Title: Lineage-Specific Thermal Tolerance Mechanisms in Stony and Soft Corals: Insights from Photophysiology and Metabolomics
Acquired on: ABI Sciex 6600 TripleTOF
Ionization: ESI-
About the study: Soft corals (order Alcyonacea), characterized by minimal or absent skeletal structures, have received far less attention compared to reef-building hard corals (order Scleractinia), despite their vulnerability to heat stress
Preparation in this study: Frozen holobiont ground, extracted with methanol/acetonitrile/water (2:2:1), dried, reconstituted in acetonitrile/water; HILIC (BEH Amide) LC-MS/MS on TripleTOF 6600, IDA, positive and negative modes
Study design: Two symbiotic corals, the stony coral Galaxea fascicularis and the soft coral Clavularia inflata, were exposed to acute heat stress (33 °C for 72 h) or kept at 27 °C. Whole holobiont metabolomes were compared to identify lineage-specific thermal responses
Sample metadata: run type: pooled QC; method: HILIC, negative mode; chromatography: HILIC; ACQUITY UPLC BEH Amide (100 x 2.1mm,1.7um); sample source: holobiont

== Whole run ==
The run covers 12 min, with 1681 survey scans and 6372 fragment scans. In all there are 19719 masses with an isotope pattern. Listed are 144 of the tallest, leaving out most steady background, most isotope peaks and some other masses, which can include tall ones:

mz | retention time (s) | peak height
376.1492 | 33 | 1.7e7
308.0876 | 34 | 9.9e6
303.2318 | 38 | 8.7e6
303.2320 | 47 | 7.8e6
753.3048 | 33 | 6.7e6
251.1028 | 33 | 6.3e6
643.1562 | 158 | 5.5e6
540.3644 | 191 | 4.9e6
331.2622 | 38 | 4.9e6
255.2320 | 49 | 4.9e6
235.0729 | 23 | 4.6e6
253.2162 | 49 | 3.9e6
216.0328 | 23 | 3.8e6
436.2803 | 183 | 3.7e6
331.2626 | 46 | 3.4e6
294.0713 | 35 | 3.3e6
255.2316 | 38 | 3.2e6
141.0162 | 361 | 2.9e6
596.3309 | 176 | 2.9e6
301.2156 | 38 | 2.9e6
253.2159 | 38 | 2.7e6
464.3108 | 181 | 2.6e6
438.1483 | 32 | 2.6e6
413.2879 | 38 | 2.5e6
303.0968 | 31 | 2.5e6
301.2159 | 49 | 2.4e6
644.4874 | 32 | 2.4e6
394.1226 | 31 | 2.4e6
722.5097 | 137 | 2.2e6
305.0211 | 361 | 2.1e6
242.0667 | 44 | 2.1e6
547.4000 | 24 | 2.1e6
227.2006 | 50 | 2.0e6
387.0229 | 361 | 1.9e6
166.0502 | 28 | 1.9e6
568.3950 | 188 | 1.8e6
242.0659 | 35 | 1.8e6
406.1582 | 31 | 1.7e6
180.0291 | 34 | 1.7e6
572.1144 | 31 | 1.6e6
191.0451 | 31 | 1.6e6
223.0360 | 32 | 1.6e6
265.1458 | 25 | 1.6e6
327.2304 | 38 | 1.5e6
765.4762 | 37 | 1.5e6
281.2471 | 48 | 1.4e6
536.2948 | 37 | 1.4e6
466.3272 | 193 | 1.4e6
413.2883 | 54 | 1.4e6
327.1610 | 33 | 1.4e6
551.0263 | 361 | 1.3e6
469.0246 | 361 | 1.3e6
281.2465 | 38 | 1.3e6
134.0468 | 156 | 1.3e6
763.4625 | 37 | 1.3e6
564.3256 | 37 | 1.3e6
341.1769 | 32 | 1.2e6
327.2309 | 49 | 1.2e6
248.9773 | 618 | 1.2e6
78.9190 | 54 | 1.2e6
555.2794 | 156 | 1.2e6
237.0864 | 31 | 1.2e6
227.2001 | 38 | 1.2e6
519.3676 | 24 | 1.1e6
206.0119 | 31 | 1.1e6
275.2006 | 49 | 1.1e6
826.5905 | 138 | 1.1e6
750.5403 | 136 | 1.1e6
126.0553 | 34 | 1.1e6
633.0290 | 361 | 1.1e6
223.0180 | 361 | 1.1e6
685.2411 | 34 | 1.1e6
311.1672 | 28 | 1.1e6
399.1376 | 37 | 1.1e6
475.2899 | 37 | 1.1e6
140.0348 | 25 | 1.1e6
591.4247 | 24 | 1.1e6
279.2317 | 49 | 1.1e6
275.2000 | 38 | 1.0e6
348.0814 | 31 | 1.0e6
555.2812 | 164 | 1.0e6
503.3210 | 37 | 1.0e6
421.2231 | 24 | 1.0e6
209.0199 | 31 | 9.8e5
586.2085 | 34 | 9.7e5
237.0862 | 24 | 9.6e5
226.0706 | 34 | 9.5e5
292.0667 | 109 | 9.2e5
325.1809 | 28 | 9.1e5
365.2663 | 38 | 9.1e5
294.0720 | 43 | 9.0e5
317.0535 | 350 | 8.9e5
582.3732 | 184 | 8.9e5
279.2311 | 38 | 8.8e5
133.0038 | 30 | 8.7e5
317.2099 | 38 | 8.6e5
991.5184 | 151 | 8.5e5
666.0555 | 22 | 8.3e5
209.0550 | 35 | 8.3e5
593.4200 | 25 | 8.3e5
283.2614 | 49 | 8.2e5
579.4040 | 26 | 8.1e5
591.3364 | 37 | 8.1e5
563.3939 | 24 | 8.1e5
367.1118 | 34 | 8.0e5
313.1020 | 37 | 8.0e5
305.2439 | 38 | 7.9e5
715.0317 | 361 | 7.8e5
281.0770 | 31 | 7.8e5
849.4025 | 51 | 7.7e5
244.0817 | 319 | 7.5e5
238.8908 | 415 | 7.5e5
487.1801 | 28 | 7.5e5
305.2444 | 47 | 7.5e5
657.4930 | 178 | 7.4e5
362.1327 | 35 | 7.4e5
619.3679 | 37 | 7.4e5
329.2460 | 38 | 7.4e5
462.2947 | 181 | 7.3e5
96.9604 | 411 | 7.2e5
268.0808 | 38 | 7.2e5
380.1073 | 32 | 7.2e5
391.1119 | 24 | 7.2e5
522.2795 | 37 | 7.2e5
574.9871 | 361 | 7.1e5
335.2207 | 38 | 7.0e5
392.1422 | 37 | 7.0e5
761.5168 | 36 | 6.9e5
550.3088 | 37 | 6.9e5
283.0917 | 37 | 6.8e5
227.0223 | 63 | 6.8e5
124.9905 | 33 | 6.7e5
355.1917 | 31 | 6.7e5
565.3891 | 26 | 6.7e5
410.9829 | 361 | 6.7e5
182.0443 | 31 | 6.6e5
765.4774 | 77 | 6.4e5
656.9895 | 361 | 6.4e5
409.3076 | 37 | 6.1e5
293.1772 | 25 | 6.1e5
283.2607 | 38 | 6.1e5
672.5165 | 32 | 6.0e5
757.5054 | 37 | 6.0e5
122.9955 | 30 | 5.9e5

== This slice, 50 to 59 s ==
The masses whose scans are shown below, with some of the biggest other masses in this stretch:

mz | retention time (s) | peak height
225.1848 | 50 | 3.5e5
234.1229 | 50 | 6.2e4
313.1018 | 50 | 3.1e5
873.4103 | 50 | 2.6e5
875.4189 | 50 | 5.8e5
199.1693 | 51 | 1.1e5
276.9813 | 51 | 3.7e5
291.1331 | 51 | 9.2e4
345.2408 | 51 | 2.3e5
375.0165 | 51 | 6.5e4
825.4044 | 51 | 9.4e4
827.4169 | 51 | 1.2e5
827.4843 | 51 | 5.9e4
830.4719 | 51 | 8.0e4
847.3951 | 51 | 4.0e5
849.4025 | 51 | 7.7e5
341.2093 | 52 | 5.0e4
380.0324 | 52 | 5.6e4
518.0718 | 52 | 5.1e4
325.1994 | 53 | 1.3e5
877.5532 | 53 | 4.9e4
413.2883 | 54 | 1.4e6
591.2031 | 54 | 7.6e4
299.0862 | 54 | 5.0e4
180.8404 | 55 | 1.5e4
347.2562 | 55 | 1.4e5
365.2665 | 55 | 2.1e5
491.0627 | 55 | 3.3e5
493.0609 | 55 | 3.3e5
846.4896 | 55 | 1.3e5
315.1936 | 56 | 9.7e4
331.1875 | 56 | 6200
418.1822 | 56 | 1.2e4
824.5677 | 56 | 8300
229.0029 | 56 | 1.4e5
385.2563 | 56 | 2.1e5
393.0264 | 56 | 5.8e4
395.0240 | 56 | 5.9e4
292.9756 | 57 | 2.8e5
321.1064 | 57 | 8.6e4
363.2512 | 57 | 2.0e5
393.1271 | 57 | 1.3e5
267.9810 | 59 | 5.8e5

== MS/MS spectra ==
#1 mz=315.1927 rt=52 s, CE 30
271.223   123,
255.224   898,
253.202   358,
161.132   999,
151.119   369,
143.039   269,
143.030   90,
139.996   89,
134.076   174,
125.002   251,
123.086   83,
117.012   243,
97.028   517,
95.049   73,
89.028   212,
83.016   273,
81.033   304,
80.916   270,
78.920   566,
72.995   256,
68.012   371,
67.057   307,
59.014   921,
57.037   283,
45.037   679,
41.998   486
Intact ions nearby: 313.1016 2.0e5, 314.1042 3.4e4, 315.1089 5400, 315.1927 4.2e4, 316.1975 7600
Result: Tentative composition C20H27O3-. A better scan would help confirm this. Much of the strong signal is not assigned to this ion.

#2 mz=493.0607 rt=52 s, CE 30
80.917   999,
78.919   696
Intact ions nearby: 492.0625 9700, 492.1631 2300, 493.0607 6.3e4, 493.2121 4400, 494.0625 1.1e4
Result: Likely inorganic or metal-containing ion.

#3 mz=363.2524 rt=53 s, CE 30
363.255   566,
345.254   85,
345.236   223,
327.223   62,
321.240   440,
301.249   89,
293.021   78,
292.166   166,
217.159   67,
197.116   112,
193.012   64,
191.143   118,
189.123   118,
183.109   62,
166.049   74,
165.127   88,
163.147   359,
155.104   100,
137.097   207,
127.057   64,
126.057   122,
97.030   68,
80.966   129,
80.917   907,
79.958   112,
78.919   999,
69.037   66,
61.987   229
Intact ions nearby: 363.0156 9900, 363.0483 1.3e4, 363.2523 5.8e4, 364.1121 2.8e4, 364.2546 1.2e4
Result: Tentative composition C22H35O4-. Much of the strong signal is not assigned to this ion.

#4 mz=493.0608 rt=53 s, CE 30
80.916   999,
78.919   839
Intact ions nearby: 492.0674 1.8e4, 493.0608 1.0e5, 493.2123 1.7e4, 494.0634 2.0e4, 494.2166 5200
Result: Likely inorganic or metal-containing ion.

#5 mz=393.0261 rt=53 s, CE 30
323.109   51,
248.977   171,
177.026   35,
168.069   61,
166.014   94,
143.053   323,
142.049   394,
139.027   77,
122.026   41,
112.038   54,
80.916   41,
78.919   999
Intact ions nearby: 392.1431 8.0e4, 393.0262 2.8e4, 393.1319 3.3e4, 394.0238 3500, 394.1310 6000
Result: Likely magnesium adduct ion: MgC13H14O11Na-. The spectrum may be mixed.

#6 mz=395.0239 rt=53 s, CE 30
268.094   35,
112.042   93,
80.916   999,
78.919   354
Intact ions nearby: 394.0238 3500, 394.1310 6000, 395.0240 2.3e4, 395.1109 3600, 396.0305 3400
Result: Likely inorganic or metal-containing ion.

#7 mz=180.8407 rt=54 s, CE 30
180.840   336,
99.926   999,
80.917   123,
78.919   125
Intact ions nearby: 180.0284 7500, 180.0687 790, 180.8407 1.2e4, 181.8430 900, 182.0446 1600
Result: Likely inorganic or metal-containing ion.

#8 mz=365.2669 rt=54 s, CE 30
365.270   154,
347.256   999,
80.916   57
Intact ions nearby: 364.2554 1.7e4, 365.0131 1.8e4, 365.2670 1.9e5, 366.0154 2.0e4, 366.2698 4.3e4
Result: Ion C22H37O4-, likely [M-H]- of C22H38O4; structure open.
Peak formulas, by exact mass:
365.270: C22H37O4- precursor
347.256: C22H35O3-
Chance of each structure for C22H38O4 [M-H]-:
CCCCC(C)(C)C=CCC1C(O)CC(=O)C1CCCCCCC(=O)O, p=0.12
8,13-dimethylicosa-8,12-dienedioic acid, CC(=CCCC=C(C)CCCCCCC(=O)O)CCCCCCC(=O)O, p=0.05
none of these, p=0.83

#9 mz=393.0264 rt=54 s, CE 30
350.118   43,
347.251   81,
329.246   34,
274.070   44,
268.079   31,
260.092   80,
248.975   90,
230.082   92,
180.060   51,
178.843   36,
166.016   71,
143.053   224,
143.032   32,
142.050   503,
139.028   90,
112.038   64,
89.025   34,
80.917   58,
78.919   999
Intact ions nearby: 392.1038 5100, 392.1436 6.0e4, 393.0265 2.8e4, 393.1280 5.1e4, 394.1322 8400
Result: Likely magnesium adduct ion: MgC13H14O11Na-. The spectrum may be mixed.

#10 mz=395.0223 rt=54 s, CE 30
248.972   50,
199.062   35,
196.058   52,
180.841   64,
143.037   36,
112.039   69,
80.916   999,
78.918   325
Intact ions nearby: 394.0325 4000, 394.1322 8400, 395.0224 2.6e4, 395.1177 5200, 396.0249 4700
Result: Likely inorganic or metal-containing ion.

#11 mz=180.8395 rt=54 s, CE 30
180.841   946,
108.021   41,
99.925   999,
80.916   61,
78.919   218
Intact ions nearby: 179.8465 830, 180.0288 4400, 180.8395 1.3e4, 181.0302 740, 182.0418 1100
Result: Likely inorganic or metal-containing ion.

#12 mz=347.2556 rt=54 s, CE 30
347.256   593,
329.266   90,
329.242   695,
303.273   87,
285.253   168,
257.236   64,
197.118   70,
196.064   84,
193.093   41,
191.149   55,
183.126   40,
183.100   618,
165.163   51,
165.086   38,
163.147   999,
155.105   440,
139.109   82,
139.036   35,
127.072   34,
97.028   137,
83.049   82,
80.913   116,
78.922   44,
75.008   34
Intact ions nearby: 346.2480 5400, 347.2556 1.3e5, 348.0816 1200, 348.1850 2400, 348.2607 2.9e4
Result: Comes out with scan 8, which has this ion among its fragments, so it may be a piece broken off in the ion source. Going by this scan only: Tentative composition C22H35O3-. A better scan would help confirm this.

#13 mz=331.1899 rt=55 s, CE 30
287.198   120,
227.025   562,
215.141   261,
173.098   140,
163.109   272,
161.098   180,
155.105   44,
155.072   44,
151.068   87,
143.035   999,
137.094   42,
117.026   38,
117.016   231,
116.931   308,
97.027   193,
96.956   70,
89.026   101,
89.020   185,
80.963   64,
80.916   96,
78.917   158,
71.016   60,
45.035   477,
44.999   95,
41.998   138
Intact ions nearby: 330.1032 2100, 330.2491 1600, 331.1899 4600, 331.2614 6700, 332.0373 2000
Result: Ion C20H27O4-, likely [M-H]- of C20H28O4; structure open. A better scan would help confirm this. The spectrum may be mixed.
Peak formulas, by exact mass:
287.198: C19H27O2-
173.098: C12H13O-
161.098: C11H13O-
155.072: C8H11O3-
143.035: C6H7O4-
97.027: C5H5O2-
89.026: C3H5O3-
71.016: C3H3O2-
45.035: C2H5O-
44.999: CHO2-
Chance of each structure for C20H28O4 [M-H]-:
Prostaglandin A3, CCC=CCC(O)C=CC1C=CC(=O)C1CC=CCCCC(=O)O, p=0.11
PGB3 (LMFA03010141), CCC=CCC(O)C=CC1=C(CC=CCCCC(=O)O)C(=O)CC1, p=0.06
CCCCCC(=O)C=CC1=C(CC=CCCCC(=O)O)C(=O)CC1, p=0.04
none of these, p=0.79

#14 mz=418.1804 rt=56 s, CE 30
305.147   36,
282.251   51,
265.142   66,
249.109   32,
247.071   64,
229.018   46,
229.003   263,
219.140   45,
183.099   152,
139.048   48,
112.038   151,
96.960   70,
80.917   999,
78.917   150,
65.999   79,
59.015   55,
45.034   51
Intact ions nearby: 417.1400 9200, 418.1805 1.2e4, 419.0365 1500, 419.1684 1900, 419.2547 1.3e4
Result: Fragments with one fitting formula: 59.015 C2H3O2-, 45.034 C2H5O-.

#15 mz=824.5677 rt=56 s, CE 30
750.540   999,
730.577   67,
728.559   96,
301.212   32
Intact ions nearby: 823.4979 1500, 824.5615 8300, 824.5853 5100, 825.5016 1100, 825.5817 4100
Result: Tentative composition C46H83NO9P-. Class: Glycerophospholipids.
Peak formulas, by exact mass:
750.540: C43H77NO7P-

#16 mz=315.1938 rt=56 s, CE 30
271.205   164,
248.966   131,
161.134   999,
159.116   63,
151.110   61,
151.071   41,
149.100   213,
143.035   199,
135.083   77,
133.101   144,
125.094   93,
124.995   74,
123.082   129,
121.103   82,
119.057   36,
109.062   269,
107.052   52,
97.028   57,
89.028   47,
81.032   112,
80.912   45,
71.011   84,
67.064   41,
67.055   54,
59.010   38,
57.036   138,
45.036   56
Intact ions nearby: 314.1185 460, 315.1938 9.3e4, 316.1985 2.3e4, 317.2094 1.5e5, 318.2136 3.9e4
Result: Tentative composition C20H27O3-. A better scan would help confirm this.
Peak formulas, by exact mass:
271.205: C19H27O-
161.134: C12H17-
135.083: C9H11O-
133.101: C10H13-
123.082: C8H11O-
121.103: C9H13-
97.028: C5H5O2-
67.055: C5H7-
57.036: C3H5O-
45.036: C2H5O-
Chance of each structure for C20H28O3 [M-H]-:
15-deoxy-PGJ2, CCCCCC=CC=C1C(=O)C=CC1CC=CCCCC(=O)O, p=0.06
15-deoxy-Delta(12,14)-prostaglandin A2, CCCCCC=CC=C1C=CC(=O)C1CC=CCCCC(=O)O, p=0.04
none of these, p=0.90

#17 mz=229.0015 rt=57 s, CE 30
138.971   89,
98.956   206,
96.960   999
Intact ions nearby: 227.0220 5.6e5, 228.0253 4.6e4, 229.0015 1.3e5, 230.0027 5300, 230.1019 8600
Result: Ion C5H9O8S-, likely [M-H]- of C5H10O8S; structure open.
Peak formulas, by exact mass:
138.971: C2H3O5S-
96.960: HO4S-
Chance of each structure for C5H10O8S [M-H]-:
O=S(=O)(O)OCC1OC(O)C(O)C1O, p=0.29
O=C(CO)C(O)C(O)COS(=O)(=O)O (in silico), p=0.08
O=S(=O)(O)OC1OC(CO)C(O)C1O, p=0.04
none of these, p=0.59

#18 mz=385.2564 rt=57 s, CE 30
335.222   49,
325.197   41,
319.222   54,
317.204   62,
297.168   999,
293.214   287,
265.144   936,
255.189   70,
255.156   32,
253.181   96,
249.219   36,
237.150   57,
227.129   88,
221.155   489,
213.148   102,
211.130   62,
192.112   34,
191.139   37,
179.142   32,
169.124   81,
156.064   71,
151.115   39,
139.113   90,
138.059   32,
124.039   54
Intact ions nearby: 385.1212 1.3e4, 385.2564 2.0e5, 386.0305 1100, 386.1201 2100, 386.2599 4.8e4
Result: Not annotated.

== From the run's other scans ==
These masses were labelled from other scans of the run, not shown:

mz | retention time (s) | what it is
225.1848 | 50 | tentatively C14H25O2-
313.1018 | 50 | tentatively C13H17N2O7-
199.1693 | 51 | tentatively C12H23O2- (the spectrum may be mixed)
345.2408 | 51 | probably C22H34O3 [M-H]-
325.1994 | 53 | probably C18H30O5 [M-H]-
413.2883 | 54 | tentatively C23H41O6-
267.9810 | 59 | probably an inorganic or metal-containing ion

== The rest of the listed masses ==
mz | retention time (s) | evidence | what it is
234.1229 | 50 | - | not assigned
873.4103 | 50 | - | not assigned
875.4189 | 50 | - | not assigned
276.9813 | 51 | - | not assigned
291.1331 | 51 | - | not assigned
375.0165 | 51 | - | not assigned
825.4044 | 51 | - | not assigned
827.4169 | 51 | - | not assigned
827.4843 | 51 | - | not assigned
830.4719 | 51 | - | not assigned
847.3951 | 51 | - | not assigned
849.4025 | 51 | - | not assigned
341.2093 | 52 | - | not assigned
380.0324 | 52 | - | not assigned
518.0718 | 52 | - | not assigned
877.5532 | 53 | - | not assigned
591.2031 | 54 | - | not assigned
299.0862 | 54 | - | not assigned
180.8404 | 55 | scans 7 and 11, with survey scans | probably an isotope peak of 178.8426
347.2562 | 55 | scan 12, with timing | C22H35O3-, probably an in-source fragment of the molecule that gives 365.2665 (C22H38O4)
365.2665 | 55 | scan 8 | probably C22H38O4 [M-H]-
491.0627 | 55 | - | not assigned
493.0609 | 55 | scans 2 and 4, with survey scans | probably an isotope peak of 491.0627
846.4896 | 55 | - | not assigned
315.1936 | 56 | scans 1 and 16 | tentatively C20H27O3- (the spectrum may be mixed)
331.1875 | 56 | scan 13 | probably C20H28O4 [M-H]- (the spectrum may be mixed)
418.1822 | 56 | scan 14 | not assigned
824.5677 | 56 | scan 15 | tentatively C46H83NO9P-
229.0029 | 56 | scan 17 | probably C5H10O8S [M-H]-
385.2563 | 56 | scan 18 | not assigned
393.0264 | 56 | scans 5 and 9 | probably a magnesium adduct ion
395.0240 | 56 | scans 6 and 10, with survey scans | probably an isotope peak of 393.0264
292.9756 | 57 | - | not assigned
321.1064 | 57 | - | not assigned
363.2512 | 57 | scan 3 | tentatively C22H35O4- (the spectrum may be mixed)
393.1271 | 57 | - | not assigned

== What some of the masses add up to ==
- At 55 s, 2 masses probably come from one molecule, C22H38O4: 365.2665 [M-H]- and 347.2562 fragment.